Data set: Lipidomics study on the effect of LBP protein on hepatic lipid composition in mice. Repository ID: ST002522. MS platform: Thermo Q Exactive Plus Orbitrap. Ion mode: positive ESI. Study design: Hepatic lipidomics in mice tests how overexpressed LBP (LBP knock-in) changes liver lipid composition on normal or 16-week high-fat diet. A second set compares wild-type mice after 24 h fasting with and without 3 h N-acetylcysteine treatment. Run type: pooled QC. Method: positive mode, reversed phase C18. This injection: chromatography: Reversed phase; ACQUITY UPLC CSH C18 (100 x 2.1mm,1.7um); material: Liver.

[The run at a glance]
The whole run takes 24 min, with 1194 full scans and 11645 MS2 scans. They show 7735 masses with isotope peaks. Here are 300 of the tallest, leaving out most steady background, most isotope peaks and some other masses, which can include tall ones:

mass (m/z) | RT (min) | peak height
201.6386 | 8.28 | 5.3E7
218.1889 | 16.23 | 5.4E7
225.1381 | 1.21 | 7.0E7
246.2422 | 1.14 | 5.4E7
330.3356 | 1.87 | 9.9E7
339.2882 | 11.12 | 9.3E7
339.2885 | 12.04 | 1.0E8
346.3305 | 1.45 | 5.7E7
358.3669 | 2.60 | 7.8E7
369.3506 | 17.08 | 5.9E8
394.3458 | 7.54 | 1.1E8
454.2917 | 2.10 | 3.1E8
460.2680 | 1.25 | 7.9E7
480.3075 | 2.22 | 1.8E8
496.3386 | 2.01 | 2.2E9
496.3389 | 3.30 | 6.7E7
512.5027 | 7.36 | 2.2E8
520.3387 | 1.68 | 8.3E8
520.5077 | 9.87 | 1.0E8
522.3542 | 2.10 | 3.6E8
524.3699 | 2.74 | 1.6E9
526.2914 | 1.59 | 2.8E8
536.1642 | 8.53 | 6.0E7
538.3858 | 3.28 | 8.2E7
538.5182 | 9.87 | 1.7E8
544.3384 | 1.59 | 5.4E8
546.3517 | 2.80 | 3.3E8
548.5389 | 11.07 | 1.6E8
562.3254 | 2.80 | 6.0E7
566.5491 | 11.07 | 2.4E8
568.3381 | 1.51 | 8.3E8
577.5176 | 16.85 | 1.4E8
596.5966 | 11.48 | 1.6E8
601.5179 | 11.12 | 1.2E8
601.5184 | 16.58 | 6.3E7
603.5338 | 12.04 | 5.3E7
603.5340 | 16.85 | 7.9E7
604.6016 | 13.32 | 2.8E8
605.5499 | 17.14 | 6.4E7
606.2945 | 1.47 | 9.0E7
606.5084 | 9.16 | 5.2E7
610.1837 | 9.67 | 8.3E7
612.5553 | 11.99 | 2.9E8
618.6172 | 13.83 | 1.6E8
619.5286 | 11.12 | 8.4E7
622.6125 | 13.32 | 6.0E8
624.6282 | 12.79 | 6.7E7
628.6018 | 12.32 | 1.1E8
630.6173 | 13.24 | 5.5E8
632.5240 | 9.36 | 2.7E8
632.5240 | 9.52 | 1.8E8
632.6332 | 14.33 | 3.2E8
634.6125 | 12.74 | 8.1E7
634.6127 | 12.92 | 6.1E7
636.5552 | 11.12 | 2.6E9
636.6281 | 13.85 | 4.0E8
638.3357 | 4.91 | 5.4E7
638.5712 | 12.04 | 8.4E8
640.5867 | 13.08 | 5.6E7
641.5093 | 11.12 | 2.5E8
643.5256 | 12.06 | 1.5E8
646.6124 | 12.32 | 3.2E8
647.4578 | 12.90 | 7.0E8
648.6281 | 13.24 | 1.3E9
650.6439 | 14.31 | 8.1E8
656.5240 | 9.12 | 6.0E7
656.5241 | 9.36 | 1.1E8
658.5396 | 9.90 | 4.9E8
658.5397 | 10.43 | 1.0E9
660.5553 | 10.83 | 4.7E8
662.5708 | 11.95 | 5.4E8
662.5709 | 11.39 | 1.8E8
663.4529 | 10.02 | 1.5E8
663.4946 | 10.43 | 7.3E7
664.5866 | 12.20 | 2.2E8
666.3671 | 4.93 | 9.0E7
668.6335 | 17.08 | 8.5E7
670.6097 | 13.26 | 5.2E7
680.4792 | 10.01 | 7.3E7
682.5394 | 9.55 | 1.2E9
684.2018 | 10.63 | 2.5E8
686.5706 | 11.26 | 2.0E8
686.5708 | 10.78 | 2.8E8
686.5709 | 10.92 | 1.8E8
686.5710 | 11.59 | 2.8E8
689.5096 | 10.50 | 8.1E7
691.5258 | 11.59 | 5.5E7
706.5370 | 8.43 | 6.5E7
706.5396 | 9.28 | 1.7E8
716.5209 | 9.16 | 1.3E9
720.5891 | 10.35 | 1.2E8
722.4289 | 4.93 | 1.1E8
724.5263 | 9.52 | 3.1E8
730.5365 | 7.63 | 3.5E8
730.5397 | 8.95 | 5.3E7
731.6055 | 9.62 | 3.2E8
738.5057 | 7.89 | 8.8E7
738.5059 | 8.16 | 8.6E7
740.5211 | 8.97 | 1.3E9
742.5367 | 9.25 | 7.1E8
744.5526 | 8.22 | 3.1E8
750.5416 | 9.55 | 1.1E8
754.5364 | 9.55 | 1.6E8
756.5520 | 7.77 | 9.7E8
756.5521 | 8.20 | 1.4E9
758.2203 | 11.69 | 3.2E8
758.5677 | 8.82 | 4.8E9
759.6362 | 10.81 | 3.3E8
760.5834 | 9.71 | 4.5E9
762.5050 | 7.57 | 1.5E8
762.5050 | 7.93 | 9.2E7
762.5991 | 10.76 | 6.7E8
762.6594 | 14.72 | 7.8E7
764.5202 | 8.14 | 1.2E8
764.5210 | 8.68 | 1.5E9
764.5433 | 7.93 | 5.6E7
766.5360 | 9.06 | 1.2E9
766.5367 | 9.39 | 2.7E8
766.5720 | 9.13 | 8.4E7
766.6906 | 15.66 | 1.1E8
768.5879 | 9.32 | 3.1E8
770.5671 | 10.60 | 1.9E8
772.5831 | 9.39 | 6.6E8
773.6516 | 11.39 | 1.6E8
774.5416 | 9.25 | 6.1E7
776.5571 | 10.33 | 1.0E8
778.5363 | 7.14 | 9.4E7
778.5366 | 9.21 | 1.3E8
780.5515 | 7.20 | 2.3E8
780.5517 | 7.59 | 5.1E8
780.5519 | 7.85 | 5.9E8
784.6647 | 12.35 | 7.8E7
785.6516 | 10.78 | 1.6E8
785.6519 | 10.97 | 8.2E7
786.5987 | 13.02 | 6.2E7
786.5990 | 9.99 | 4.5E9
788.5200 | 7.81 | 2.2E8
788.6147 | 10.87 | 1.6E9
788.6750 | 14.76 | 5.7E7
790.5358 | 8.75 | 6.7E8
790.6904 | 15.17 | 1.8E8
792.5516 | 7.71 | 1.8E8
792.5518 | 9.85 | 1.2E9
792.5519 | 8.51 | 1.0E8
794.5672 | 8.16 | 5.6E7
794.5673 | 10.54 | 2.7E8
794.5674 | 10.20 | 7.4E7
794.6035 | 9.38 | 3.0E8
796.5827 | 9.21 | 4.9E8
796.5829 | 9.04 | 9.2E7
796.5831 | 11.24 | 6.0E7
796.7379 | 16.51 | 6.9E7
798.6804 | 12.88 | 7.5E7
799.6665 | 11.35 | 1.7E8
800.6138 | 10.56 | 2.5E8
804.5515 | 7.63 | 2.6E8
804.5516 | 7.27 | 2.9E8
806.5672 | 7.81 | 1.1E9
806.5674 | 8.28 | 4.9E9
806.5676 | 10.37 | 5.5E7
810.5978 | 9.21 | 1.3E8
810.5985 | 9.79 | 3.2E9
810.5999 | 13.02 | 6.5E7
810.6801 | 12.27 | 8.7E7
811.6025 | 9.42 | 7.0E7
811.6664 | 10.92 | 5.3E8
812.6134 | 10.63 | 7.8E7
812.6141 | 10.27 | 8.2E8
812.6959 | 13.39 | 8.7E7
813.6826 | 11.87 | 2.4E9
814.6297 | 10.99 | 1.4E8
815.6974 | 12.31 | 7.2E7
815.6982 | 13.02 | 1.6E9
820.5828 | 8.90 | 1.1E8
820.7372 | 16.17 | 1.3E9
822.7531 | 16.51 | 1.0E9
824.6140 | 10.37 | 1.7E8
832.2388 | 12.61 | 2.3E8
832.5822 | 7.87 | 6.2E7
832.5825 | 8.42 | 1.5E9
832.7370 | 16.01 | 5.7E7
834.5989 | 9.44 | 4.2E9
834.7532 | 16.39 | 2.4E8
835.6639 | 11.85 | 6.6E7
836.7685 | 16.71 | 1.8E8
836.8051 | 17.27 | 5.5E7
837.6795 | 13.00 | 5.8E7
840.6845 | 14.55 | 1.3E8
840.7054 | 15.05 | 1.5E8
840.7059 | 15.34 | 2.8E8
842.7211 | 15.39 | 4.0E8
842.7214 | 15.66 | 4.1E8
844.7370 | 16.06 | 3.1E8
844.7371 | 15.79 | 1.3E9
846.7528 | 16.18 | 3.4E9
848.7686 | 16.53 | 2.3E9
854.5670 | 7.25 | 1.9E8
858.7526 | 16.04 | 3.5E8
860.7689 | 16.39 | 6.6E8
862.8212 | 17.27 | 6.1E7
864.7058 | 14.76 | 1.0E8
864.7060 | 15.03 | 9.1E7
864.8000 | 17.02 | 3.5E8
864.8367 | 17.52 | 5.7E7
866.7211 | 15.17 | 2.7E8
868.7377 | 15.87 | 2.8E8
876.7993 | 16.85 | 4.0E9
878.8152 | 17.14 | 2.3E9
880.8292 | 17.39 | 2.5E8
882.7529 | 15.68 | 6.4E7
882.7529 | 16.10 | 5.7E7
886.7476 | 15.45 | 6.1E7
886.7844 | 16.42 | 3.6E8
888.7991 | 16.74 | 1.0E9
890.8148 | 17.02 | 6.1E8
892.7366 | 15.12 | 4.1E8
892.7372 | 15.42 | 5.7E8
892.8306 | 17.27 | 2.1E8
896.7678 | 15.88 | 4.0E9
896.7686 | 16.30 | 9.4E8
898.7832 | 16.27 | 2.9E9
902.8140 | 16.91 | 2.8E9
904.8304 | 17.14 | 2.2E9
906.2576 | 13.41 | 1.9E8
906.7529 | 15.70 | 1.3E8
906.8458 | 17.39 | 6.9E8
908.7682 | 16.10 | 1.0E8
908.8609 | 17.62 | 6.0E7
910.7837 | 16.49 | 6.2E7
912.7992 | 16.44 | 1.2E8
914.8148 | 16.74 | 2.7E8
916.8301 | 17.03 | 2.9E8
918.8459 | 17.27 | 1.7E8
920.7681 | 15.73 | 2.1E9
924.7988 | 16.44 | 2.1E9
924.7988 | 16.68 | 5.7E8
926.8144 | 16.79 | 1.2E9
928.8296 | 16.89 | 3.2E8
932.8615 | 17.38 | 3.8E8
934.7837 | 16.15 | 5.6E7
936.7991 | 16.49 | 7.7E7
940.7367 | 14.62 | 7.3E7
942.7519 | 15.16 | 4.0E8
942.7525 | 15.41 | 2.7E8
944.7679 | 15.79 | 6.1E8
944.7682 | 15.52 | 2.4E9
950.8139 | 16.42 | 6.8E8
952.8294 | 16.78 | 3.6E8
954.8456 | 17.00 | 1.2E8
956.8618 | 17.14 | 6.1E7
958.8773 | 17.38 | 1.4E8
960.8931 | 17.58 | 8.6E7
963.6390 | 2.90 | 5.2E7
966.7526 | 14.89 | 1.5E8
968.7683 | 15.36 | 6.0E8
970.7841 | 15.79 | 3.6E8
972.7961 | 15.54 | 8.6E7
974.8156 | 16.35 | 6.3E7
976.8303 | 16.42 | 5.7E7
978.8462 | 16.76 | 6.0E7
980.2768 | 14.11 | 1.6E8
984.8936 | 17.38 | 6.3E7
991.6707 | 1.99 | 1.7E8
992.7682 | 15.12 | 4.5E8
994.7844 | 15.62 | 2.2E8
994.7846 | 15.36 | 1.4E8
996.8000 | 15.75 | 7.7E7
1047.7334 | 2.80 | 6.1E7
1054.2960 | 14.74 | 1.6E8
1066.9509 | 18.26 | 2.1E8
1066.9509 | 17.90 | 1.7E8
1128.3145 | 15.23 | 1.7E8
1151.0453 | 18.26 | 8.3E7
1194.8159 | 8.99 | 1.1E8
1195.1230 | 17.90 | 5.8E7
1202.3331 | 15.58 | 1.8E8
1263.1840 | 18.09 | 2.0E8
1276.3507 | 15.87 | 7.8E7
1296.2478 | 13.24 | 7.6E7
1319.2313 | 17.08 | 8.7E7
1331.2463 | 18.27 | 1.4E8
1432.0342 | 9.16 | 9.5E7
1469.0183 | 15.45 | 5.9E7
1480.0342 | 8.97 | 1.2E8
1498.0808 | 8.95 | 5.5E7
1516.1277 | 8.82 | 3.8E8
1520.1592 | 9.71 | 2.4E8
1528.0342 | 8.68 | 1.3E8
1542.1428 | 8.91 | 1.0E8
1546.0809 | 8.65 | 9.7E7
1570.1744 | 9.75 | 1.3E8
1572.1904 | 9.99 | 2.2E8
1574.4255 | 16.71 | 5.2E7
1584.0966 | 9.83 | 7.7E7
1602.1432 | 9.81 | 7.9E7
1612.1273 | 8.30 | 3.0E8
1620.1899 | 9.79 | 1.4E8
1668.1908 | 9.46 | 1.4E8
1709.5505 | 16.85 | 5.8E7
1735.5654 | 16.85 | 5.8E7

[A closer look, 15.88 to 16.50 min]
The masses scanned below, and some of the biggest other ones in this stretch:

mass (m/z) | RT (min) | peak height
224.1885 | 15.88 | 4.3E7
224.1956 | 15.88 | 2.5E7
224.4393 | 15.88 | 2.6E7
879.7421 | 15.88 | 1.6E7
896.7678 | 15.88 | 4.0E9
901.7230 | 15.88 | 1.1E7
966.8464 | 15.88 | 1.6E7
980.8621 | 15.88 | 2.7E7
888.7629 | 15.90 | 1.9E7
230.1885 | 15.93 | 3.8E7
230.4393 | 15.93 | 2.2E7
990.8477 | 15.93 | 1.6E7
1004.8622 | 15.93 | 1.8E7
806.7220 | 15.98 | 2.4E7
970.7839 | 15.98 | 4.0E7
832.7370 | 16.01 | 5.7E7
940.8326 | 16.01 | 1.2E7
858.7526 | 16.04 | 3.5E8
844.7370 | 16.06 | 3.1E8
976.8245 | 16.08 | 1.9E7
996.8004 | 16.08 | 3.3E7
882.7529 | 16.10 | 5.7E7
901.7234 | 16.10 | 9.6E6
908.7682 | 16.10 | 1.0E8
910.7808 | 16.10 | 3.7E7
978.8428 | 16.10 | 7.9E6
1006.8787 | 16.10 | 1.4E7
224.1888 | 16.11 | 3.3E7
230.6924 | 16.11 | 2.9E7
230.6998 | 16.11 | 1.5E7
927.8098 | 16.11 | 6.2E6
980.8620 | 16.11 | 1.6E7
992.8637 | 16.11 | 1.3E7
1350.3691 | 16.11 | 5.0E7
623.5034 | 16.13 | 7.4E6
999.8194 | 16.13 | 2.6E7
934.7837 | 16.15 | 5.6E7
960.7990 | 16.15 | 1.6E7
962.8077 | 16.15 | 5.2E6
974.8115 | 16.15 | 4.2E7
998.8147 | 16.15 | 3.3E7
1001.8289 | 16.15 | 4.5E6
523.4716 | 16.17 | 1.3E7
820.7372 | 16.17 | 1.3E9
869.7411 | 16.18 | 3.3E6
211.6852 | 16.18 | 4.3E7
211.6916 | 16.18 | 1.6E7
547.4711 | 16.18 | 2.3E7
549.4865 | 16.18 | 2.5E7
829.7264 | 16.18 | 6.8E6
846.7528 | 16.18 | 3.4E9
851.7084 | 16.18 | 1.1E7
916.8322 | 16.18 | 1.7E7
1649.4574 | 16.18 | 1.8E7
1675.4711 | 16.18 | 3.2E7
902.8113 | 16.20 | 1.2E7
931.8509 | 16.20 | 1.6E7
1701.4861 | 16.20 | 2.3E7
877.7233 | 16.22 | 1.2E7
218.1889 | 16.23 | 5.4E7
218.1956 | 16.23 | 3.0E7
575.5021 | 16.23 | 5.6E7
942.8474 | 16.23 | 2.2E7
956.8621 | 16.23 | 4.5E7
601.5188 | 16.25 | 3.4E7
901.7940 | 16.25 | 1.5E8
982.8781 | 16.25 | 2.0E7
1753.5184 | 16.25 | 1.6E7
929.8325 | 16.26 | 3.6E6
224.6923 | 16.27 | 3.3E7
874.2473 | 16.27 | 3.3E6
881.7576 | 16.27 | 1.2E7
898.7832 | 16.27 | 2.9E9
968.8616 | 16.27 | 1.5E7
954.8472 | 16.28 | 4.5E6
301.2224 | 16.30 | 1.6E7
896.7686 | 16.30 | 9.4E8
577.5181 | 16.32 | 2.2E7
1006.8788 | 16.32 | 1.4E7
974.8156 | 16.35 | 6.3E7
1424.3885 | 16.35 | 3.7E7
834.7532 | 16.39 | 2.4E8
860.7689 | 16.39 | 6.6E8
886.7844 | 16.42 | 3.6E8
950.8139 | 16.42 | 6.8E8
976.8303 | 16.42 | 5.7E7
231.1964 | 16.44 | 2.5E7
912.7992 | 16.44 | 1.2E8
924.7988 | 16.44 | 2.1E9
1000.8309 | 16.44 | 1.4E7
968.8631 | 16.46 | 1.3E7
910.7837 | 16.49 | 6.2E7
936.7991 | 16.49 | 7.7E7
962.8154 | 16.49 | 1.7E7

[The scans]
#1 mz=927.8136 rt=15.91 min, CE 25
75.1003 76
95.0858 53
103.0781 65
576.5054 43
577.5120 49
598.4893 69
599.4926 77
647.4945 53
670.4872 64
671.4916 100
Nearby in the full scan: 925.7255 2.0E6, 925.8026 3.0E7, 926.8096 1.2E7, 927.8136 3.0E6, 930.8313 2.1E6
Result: Tentative composition C59H108NO6+. What was isolated is the M+1 isotope of that ion.

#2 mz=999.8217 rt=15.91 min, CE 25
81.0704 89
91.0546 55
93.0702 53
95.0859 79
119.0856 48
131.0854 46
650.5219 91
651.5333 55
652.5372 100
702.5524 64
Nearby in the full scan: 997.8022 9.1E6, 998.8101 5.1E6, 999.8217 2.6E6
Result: Composition C65H108NO6+; not identified further. What was isolated is the M+1 isotope of that ion. Estimated probability 0.92.

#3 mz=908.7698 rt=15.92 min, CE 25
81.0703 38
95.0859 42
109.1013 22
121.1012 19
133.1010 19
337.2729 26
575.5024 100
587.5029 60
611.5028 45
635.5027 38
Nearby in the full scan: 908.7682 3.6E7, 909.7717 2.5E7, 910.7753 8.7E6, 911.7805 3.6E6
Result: triacylglycerol; TG 55:7; C58H98O6; [M+NH4]+.
Peaks:
635.5027 = C42H67O4+
611.5028 = C40H67O4+
587.5029 = C38H67O4+
575.5024 = C37H67O4+
337.2729 = C21H37O3+
133.1010 = C10H13+
121.1012 = C9H13+
109.1013 = C8H13+
95.0859 = C7H11+
81.0703 = C6H9+

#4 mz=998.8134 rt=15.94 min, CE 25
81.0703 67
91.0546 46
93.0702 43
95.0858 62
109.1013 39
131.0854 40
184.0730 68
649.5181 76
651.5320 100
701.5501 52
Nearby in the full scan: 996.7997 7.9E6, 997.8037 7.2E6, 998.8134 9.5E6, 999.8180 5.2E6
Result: Level 4: C65H108NO6+.
Peaks:
701.5501 = C47H73O4+
649.5181 = C43H69O4+
131.0854 = C10H11+
109.1013 = C8H13+
95.0858 = C7H11+
93.0702 = C7H9+
91.0546 = C7H7+
81.0703 = C6H9+

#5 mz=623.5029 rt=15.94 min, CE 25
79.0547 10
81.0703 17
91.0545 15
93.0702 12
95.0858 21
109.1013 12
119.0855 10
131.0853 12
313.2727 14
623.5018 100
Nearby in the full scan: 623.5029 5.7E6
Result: Likely formula C41H68O5 ([M+H-H2O]+, ion C41H67O4+). Estimated probability 0.94. Likely class: Glycerolipids.
Peaks:
623.5018 = C41H67O4+ precursor
131.0853 = C10H11+
119.0855 = C9H11+
109.1013 = C8H13+
95.0858 = C7H11+
93.0702 = C7H9+
91.0545 = C7H7+
81.0703 = C6H9+
79.0547 = C6H7+

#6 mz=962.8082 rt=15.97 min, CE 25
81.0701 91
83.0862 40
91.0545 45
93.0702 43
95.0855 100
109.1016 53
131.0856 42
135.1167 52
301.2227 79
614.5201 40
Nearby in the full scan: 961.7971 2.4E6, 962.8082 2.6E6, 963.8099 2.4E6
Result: Small ions: 135.1167 C10H15+, 131.0856 C10H11+, 109.1016 C8H13+, 95.0855 C7H11+, 93.0702 C7H9+, 91.0545 C7H7+, 83.0862 C6H11+, 81.0701 C6H9+.

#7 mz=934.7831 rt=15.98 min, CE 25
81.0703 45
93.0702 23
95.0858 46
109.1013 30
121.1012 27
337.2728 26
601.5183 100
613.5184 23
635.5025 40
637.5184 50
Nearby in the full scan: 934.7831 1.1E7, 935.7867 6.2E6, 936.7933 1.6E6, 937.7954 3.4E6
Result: Lipid: TG 57:8 (C60H100O6, [M+NH4]+).
Peaks:
637.5184 = C42H69O4+
635.5025 = C42H67O4+
613.5184 = C40H69O4+
601.5183 = C39H69O4+
337.2728 = C21H37O3+
121.1012 = C9H13+
109.1013 = C8H13+
95.0858 = C7H11+
93.0702 = C7H9+
81.0703 = C6H9+

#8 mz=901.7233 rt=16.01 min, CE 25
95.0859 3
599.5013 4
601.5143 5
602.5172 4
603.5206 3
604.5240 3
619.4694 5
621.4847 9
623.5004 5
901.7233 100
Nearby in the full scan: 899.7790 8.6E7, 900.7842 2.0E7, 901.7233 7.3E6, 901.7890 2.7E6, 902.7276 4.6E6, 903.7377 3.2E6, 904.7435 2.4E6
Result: Likely formula C57H98O6 ([M+Na]+, ion C57H98NaO6+). Estimated probability 0.96. Likely class: Glycerolipids.
Peaks:
901.7233 = C57H98NaO6+ precursor
623.5004 = C39H68NaO4+
621.4847 = C39H66NaO4+
619.4694 = C39H64NaO4+
604.5240 = C42H68O2+•
599.5013 = C37H68NaO4+
95.0859 = C7H11+

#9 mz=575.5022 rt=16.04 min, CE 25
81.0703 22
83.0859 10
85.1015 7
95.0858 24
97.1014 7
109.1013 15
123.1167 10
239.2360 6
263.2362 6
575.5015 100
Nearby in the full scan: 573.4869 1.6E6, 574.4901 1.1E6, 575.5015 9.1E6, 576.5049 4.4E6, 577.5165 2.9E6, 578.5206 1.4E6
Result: Composition C37H67O4+; not identified further. Estimated probability 1.00. Likely class: Glycerolipids.
Peaks:
575.5015 = C37H67O4+ precursor
263.2362 = C18H31O+
123.1167 = C9H15+
109.1013 = C8H13+
97.1014 = C7H13+
95.0858 = C7H11+
85.1015 = C6H13+
83.0859 = C6H11+
81.0703 = C6H9+

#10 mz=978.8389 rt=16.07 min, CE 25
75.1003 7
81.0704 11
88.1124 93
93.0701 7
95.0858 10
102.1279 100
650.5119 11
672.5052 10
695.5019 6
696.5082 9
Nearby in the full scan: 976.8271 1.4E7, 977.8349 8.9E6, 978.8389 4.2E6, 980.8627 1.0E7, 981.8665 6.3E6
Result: Tentative composition C63H110NO6+. What was isolated is the M+2 isotope of that ion. Estimated probability 0.62.

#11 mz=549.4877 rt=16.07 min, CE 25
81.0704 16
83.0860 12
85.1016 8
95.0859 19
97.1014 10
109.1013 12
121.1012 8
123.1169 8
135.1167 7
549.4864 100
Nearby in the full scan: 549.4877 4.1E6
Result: Likely formula C35H66O5 ([M+H-H2O]+, ion C35H65O4+). Estimated probability 0.92.
Peaks:
549.4864 = C35H65O4+ precursor
135.1167 = C10H15+
123.1169 = C9H15+
121.1012 = C9H13+
109.1013 = C8H13+
97.1014 = C7H13+
95.0859 = C7H11+
85.1016 = C6H13+
83.0860 = C6H11+
81.0704 = C6H9+

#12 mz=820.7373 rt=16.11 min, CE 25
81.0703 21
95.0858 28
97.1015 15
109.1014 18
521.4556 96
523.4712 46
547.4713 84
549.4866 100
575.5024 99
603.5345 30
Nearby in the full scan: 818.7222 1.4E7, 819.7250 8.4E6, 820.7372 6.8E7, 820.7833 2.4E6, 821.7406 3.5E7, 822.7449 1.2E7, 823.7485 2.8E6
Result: triacylglycerol; TG 48:2; C51H94O6; [M+NH4]+.
Peaks:
603.5345 = C39H71O4+
575.5024 = C37H67O4+
549.4866 = C35H65O4+
547.4713 = C35H63O4+
523.4712 = C33H63O4+
521.4556 = C33H61O4+
109.1014 = C8H13+
97.1015 = C7H13+
95.0858 = C7H11+
81.0703 = C6H9+

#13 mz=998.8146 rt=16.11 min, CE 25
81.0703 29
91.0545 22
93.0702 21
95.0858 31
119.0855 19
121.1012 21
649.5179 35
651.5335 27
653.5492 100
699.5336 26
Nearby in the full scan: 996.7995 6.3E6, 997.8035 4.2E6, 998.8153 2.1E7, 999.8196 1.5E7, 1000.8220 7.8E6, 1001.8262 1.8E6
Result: Level 3: TG 62:11 | C65H104O6 | [M+NH4]+.
Peaks:
699.5336 = C47H71O4+
653.5492 = C43H73O4+
651.5335 = C43H71O4+
649.5179 = C43H69O4+
121.1012 = C9H13+
119.0855 = C9H11+
95.0858 = C7H11+
93.0702 = C7H9+
91.0545 = C7H7+
81.0703 = C6H9+

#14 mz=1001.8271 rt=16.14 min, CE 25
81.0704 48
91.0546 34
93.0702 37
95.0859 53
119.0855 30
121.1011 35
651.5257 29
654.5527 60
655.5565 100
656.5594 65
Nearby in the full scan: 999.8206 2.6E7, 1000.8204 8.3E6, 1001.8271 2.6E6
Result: Tentative composition C64H109N2O6+. Another ion of the same compound would help confirm this. Estimated probability 0.85.
Peaks:
656.5594 = C42H74NO4+
655.5565 = C45H71N2O+
651.5257 = C42H69NO4+•
121.1011 = C9H13+
119.0855 = C9H11+
95.0859 = C7H11+
93.0702 = C7H9+
91.0546 = C7H7+
81.0704 = C6H9+

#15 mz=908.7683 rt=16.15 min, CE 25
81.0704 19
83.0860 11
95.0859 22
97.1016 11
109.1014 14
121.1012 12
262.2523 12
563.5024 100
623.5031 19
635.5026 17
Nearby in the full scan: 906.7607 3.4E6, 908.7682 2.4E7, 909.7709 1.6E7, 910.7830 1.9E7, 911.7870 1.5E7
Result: Level 3: TG 55:7 | C58H98O6 | [M+NH4]+.
Peaks:
635.5026 = C42H67O4+
623.5031 = C41H67O4+
563.5024 = C36H67O4+
262.2523 = C18H32N+
121.1012 = C9H13+
109.1014 = C8H13+
97.1016 = C7H13+
95.0859 = C7H11+
83.0860 = C6H11+
81.0704 = C6H9+

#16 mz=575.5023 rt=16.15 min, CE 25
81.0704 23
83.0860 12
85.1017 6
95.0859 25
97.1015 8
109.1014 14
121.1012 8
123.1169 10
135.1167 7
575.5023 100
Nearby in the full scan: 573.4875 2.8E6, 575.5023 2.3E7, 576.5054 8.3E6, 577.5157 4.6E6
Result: Composition C37H67O4+; not identified further. Estimated probability 1.00.
Peaks:
575.5023 = C37H67O4+ precursor
135.1167 = C10H15+
123.1169 = C9H15+
121.1012 = C9H13+
109.1014 = C8H13+
97.1015 = C7H13+
95.0859 = C7H11+
85.1017 = C6H13+
83.0860 = C6H11+
81.0704 = C6H9+

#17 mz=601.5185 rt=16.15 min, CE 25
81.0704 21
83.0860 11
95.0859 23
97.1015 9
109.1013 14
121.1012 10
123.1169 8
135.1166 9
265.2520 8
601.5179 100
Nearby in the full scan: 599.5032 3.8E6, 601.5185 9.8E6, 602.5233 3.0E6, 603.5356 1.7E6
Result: Composition C39H69O4+; not identified further. Estimated probability 1.00.
Peaks:
601.5179 = C39H69O4+ precursor
265.2520 = C18H33O+
135.1166 = C10H15+
123.1169 = C9H15+
121.1012 = C9H13+
109.1013 = C8H13+
97.1015 = C7H13+
95.0859 = C7H11+
83.0860 = C6H11+
81.0704 = C6H9+

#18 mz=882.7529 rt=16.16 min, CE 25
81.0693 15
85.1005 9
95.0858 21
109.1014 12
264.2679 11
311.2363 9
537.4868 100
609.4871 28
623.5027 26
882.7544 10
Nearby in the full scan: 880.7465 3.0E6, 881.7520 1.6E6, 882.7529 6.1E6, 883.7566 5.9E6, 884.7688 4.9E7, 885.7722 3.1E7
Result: Lipid: TG 53:6 (C56H96O6, [M+NH4]+).
Peaks:
882.7544 = C56H100NO6+ precursor
623.5027 = C41H67O4+
609.4871 = C40H65O4+
537.4868 = C34H65O4+
311.2363 = C22H31O+
264.2679 = C18H34N+
109.1014 = C8H13+
95.0858 = C7H11+
85.1005 = C6H13+
81.0693 = C6H9+

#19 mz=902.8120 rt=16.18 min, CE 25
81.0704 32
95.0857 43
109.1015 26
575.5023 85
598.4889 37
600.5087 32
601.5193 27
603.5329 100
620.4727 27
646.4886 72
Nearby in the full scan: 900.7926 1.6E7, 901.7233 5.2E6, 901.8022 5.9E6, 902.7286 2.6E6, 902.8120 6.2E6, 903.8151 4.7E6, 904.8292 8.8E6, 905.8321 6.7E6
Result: Lipid: TG 54:3 (C57H104O6, [M+NH4]+). Sum composition; the individual chains are not resolved.
Peaks:
601.5193 = C39H69O4+
575.5023 = C37H67O4+
109.1015 = C8H13+
95.0857 = C7H11+
81.0704 = C6H9+

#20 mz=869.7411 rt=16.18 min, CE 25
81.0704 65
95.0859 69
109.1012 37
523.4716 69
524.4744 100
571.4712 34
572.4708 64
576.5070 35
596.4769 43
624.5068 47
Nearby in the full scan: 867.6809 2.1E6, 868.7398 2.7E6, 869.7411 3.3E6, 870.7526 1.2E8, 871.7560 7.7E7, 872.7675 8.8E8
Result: Composition C55H98NO6+; not identified further. What was isolated is the M+1 isotope of that ion. Estimated probability 0.98.

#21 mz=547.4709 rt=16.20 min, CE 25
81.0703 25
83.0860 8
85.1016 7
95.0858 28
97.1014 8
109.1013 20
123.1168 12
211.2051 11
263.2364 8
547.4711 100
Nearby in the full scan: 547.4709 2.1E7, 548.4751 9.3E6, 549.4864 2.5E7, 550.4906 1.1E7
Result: Elutes with scan 12, which has this ion among its fragments, so it may be a piece formed before the scan. From this scan alone: Composition C35H63O4+; not identified further. Estimated probability 0.97. Likely class: Glycerolipids.
Peaks:
547.4711 = C35H63O4+ precursor
263.2364 = C18H31O+
211.2051 = C14H27O+
123.1168 = C9H15+
109.1013 = C8H13+
97.1014 = C7H13+
95.0858 = C7H11+
85.1016 = C6H13+
83.0860 = C6H11+
81.0703 = C6H9+

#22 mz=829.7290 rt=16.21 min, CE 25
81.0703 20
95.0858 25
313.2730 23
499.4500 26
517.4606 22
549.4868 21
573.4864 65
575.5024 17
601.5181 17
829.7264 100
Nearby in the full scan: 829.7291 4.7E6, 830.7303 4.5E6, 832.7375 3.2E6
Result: Likely formula C53H96O6 ([M+H]+, ion C53H97O6+). Estimated probability 0.96.
Peaks:
829.7264 = C53H97O6+ precursor
601.5181 = C39H69O4+
575.5024 = C37H67O4+
573.4864 = C37H65O4+
549.4868 = C35H65O4+
517.4606 = C34H61O3+
499.4500 = C34H59O2+
313.2730 = C19H37O3+
95.0858 = C7H11+
81.0703 = C6H9+

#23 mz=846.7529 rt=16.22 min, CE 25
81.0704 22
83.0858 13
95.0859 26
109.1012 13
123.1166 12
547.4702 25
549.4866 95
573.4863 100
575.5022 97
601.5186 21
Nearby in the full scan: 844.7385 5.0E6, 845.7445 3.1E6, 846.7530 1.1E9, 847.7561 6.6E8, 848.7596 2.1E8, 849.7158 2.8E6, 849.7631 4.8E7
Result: Appears at about the same time as scan 22, and together they fit one molecule, C53H96O6, as [M+H]+ there and [M+NH4]+ here. [M+NH4]+ of TG 50:3, C53H96O6 (rule-based lipid annotation).
Peaks:
601.5186 = C39H69O4+
575.5022 = C37H67O4+
573.4863 = C37H65O4+
549.4866 = C35H65O4+
123.1166 = C9H15+
109.1012 = C8H13+
95.0859 = C7H11+
83.0858 = C6H11+
81.0704 = C6H9+

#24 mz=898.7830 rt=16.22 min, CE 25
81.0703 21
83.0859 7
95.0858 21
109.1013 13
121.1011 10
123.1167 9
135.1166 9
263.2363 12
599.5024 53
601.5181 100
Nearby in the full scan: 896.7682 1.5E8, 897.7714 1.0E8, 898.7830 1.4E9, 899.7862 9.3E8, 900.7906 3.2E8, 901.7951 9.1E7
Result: Lipid: TG 54:5 (C57H100O6, [M+NH4]+).
Peaks:
601.5181 = C39H69O4+
599.5024 = C39H67O4+
263.2363 = C18H31O+
135.1166 = C10H15+
123.1167 = C9H15+
121.1011 = C9H13+
109.1013 = C8H13+
95.0858 = C7H11+
83.0859 = C6H11+
81.0703 = C6H9+

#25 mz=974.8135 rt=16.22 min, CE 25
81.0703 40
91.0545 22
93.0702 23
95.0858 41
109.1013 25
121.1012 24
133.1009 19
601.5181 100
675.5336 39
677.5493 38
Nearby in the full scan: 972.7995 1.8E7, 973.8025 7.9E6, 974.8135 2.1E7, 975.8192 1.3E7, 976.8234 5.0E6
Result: Lipid: TG 60:9 (C63H104O6, [M+NH4]+).
Peaks:
677.5493 = C45H73O4+
675.5336 = C45H71O4+
601.5181 = C39H69O4+
133.1009 = C10H13+
121.1012 = C9H13+
109.1013 = C8H13+
95.0858 = C7H11+
93.0702 = C7H9+
91.0545 = C7H7+
81.0703 = C6H9+

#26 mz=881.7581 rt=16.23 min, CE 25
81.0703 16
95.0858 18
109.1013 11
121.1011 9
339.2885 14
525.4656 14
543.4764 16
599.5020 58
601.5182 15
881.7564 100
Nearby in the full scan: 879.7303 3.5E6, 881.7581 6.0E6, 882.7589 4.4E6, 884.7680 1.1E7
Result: Appears at about the same time as scan 24, and the two masses fit one molecule, C57H100O6, as [M+NH4]+ there and [M+H]+ here. So this ion is probably C57H101O6+.
Peaks:
881.7564 = C57H101O6+ precursor
601.5182 = C39H69O4+
599.5020 = C39H67O4+
543.4764 = C36H63O3+
525.4656 = C36H61O2+
339.2885 = C21H39O3+
121.1011 = C9H13+
109.1013 = C8H13+
95.0858 = C7H11+
81.0703 = C6H9+

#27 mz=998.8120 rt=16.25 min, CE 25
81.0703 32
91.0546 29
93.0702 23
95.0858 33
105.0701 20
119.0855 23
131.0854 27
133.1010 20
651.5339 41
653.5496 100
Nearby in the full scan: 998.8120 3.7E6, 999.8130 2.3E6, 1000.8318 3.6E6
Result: Lipid: TG 62:11 (C65H104O6, [M+NH4]+). Sum composition; the individual chains are not resolved.
Peaks:
653.5496 = C43H73O4+
651.5339 = C43H71O4+
133.1010 = C10H13+
131.0854 = C10H11+
119.0855 = C9H11+
105.0701 = C8H9+
95.0858 = C7H11+
93.0702 = C7H9+
91.0546 = C7H7+
81.0703 = C6H9+

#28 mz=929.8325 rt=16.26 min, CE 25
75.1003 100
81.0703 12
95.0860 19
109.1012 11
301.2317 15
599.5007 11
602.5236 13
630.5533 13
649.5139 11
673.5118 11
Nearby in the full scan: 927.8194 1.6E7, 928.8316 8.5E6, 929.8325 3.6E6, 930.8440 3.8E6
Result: Composition C59H110NO6+; not identified further. What was isolated is the M+1 isotope of that ion.

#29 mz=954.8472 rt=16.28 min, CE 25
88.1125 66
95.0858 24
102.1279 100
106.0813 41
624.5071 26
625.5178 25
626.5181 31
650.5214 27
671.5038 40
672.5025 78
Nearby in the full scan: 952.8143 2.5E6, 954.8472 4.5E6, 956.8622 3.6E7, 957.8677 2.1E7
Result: Tentative composition C61H112NO6+. Estimated probability 0.84.
Peaks:
626.5181 = C40H68NO4+
625.5178 = C41H69O4+
95.0858 = C7H11+

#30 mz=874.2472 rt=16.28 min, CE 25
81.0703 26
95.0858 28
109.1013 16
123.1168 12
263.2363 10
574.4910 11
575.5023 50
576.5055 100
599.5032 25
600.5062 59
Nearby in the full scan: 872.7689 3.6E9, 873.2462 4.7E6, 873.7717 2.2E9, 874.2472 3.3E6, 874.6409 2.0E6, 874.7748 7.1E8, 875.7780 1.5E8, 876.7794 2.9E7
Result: Small ions: 123.1168 C9H15+, 109.1013 C8H13+, 95.0858 C7H11+, 81.0703 C6H9+. The spectrum may be mixed.

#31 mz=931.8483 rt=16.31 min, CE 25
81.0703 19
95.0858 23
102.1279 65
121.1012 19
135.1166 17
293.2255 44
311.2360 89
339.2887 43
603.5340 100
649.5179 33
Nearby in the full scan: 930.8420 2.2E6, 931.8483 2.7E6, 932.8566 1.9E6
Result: Small ions: 135.1166 C10H15+, 121.1012 C9H13+, 102.1279 C6H16N+, 95.0858 C7H11+, 81.0703 C6H9+.

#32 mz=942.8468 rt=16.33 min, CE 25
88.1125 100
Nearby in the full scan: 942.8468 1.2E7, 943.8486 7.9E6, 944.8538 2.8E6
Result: Tentative composition C60H112NO6+. A better scan would help confirm this. Estimated probability 0.81.

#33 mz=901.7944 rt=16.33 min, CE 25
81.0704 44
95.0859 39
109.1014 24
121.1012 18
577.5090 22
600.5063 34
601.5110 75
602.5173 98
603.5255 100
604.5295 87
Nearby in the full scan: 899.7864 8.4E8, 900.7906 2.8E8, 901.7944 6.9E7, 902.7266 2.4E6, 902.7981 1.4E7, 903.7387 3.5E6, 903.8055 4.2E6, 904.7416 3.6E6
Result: Composition C56H105N2O6+; not identified further. Another ion of the same compound would help confirm this. Estimated probability 0.98.
Peaks:
604.5295 = C38H70NO4+
603.5255 = C38H69NO4+•
602.5173 = C38H68NO4+
577.5090 = C36H67NO4+•
121.1012 = C9H13+
109.1014 = C8H13+
95.0859 = C7H11+
81.0704 = C6H9+

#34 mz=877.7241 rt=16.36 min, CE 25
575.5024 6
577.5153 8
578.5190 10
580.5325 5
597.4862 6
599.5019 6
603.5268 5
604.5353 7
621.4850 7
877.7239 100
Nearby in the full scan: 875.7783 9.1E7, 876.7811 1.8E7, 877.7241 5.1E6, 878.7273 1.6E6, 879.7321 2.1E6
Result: Composition C55H98NaO6+; not identified further. Estimated probability 0.95.
Peaks:
877.7239 = C55H98NaO6+ precursor
621.4850 = C39H66NaO4+
577.5153 = C35H70NaO4+

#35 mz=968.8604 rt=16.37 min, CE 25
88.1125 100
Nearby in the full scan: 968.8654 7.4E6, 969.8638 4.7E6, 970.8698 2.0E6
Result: Tentative composition C62H114NO6+. Estimated probability 0.83.

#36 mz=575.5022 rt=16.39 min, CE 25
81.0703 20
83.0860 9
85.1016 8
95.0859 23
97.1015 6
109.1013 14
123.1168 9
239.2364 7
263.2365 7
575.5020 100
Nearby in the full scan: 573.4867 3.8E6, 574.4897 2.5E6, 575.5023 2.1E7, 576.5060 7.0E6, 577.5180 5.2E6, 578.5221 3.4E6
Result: Composition C37H67O4+; not identified further. Estimated probability 1.00.
Peaks:
575.5020 = C37H67O4+ precursor
263.2365 = C18H31O+
239.2364 = C16H31O+
123.1168 = C9H15+
109.1013 = C8H13+
97.1015 = C7H13+
95.0859 = C7H11+
85.1016 = C6H13+
83.0860 = C6H11+
81.0703 = C6H9+

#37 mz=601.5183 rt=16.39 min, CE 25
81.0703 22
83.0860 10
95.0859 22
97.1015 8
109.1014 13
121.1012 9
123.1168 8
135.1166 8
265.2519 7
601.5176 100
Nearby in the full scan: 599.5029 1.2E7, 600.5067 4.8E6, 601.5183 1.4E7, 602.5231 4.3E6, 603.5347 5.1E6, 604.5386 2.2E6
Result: Composition C39H69O4+; not identified further. Estimated probability 1.00.
Peaks:
601.5176 = C39H69O4+ precursor
265.2519 = C18H33O+
135.1166 = C10H15+
123.1168 = C9H15+
121.1012 = C9H13+
109.1014 = C8H13+
97.1015 = C7H13+
95.0859 = C7H11+
83.0860 = C6H11+
81.0703 = C6H9+

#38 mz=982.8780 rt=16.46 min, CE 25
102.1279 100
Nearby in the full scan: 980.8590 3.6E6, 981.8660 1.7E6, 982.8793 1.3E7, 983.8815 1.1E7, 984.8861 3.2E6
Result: Tentative composition C63H116NO6+. Estimated probability 0.51.

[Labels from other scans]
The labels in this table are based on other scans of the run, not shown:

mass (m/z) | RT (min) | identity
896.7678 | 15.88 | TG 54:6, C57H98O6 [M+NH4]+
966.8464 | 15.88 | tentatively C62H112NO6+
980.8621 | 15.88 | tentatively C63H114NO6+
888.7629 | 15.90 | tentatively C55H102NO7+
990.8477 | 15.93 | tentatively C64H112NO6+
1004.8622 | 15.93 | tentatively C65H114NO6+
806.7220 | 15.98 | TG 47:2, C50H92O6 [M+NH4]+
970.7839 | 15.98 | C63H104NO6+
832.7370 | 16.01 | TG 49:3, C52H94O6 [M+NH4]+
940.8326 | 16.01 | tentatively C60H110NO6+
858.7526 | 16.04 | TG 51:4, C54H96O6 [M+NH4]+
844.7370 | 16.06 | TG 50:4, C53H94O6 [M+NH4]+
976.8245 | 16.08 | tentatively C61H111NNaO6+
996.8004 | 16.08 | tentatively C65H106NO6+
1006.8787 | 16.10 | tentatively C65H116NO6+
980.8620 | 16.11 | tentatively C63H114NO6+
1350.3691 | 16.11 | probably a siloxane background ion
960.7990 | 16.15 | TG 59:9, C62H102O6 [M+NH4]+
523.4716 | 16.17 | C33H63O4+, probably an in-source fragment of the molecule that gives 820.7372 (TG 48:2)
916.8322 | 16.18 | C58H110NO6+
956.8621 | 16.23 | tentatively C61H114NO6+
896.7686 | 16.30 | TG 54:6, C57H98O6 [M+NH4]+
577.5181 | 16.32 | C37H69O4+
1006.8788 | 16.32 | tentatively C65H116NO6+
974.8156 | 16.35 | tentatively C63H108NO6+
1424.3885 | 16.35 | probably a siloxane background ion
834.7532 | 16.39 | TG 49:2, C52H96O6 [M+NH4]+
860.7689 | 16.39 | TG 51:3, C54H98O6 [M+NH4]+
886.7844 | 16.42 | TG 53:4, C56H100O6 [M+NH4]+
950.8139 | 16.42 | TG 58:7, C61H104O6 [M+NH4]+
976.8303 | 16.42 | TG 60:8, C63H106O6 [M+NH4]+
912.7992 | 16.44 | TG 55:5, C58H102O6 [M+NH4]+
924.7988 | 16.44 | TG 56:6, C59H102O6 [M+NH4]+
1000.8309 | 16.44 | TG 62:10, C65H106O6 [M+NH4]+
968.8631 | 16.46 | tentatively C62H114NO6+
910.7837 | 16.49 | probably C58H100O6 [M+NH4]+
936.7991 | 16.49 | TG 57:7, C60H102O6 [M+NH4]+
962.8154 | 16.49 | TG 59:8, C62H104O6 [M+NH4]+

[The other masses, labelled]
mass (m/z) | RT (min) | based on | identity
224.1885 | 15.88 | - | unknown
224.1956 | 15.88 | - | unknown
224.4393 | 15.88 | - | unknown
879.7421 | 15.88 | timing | probably [M+H]+ of the molecule that gives 896.7678 (TG 54:6)
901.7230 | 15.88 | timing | probably [M+Na]+ of the molecule that gives 896.7678 (TG 54:6)
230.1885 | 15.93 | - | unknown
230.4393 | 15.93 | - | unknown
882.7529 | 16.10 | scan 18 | TG 53:6, C56H96O6 [M+NH4]+
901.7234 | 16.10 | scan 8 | probably C57H98O6 [M+Na]+
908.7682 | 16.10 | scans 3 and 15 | TG 55:7, C58H98O6 [M+NH4]+
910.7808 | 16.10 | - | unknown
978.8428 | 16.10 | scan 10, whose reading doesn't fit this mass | unknown
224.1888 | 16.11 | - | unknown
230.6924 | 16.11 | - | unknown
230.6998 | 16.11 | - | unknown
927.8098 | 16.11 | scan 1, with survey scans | probably an isotope peak of 922.7833
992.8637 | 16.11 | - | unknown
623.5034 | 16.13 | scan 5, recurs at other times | probably C41H68O5 [M+H-H2O]+ (perhaps background, or a peak's tail)
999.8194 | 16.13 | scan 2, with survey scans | probably an isotope peak of 998.8147
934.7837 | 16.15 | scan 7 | TG 57:8, C60H100O6 [M+NH4]+
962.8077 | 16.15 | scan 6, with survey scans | probably an isotope peak of 960.7990
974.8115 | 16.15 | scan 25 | TG 60:9, C63H104O6 [M+NH4]+
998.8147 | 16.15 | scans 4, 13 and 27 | TG 62:11, C65H104O6 [M+NH4]+
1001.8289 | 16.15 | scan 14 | tentatively C64H109N2O6+
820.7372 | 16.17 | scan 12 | TG 48:2, C51H94O6 [M+NH4]+
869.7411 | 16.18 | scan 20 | perhaps an isotope peak of C55H98NO6+
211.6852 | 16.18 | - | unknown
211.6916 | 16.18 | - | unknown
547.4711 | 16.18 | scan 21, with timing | C35H63O4+, probably an in-source fragment of the molecule that gives 820.7372 (TG 48:2)
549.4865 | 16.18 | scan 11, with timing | C35H65O4+, probably an in-source fragment of the molecule that gives 846.7528 (TG 50:3)
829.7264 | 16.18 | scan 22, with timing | probably [M+H]+ of the molecule that gives 846.7528 (TG 50:3)
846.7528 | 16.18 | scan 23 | TG 50:3, C53H96O6 [M+NH4]+
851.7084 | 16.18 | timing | probably [M+Na]+ of the molecule that gives 846.7528 (TG 50:3)
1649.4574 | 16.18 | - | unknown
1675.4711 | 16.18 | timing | probably [2M+NH4]+ of the molecule that gives 846.7528 (TG 50:3)
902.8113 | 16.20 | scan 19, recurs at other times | TG 54:3, C57H104O6 [M+NH4]+ (perhaps background, or a peak's tail)
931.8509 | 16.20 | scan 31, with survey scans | probably an isotope peak of 930.8464
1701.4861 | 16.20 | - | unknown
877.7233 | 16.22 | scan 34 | C55H98NaO6+
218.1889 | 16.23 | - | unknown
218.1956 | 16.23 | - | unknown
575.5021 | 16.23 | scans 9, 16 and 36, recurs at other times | C37H67O4+ (perhaps background, or a peak's tail)
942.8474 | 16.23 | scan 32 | tentatively C60H112NO6+
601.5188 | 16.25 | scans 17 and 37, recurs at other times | C39H69O4+ (perhaps background, or a peak's tail)
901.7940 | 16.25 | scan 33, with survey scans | probably an isotope peak of 898.7832, and not the ion that its scan alone suggests
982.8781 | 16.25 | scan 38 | tentatively C63H116NO6+
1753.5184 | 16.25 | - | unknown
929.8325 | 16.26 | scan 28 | perhaps an isotope peak of C59H110NO6+
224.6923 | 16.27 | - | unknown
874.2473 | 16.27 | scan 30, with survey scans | probably an isotope peak of 873.2485
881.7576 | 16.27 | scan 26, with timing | probably [M+H]+ of the molecule that gives 898.7832 (TG 54:5)
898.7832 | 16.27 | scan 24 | TG 54:5, C57H100O6 [M+NH4]+
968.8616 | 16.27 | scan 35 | tentatively C62H114NO6+
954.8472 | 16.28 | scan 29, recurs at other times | tentatively C61H112NO6+ (perhaps background, or a peak's tail)
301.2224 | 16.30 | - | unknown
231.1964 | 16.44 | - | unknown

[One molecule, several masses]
- At 15.88 min, 3 masses probably come from one molecule, TG 54:6 (C57H98O6): 896.7678 [M+NH4]+, 879.7421 [M+H]+ and 901.7230 [M+Na]+.
- At 16.17 min, 3 masses probably come from one molecule, TG 48:2 (C51H94O6): 820.7372 [M+NH4]+, 523.4716 fragment and 547.4711 fragment.
- At 16.18 min, 5 masses probably come from one molecule, TG 50:3 (C53H96O6): 846.7528 [M+NH4]+, 829.7264 [M+H]+, 851.7084 [M+Na]+, 1675.4711 [2M+NH4]+ and 549.4865 fragment.
- At 16.27 min, 2 masses probably come from one molecule, TG 54:5 (C57H100O6): 898.7832 [M+NH4]+ and 881.7576 [M+H]+.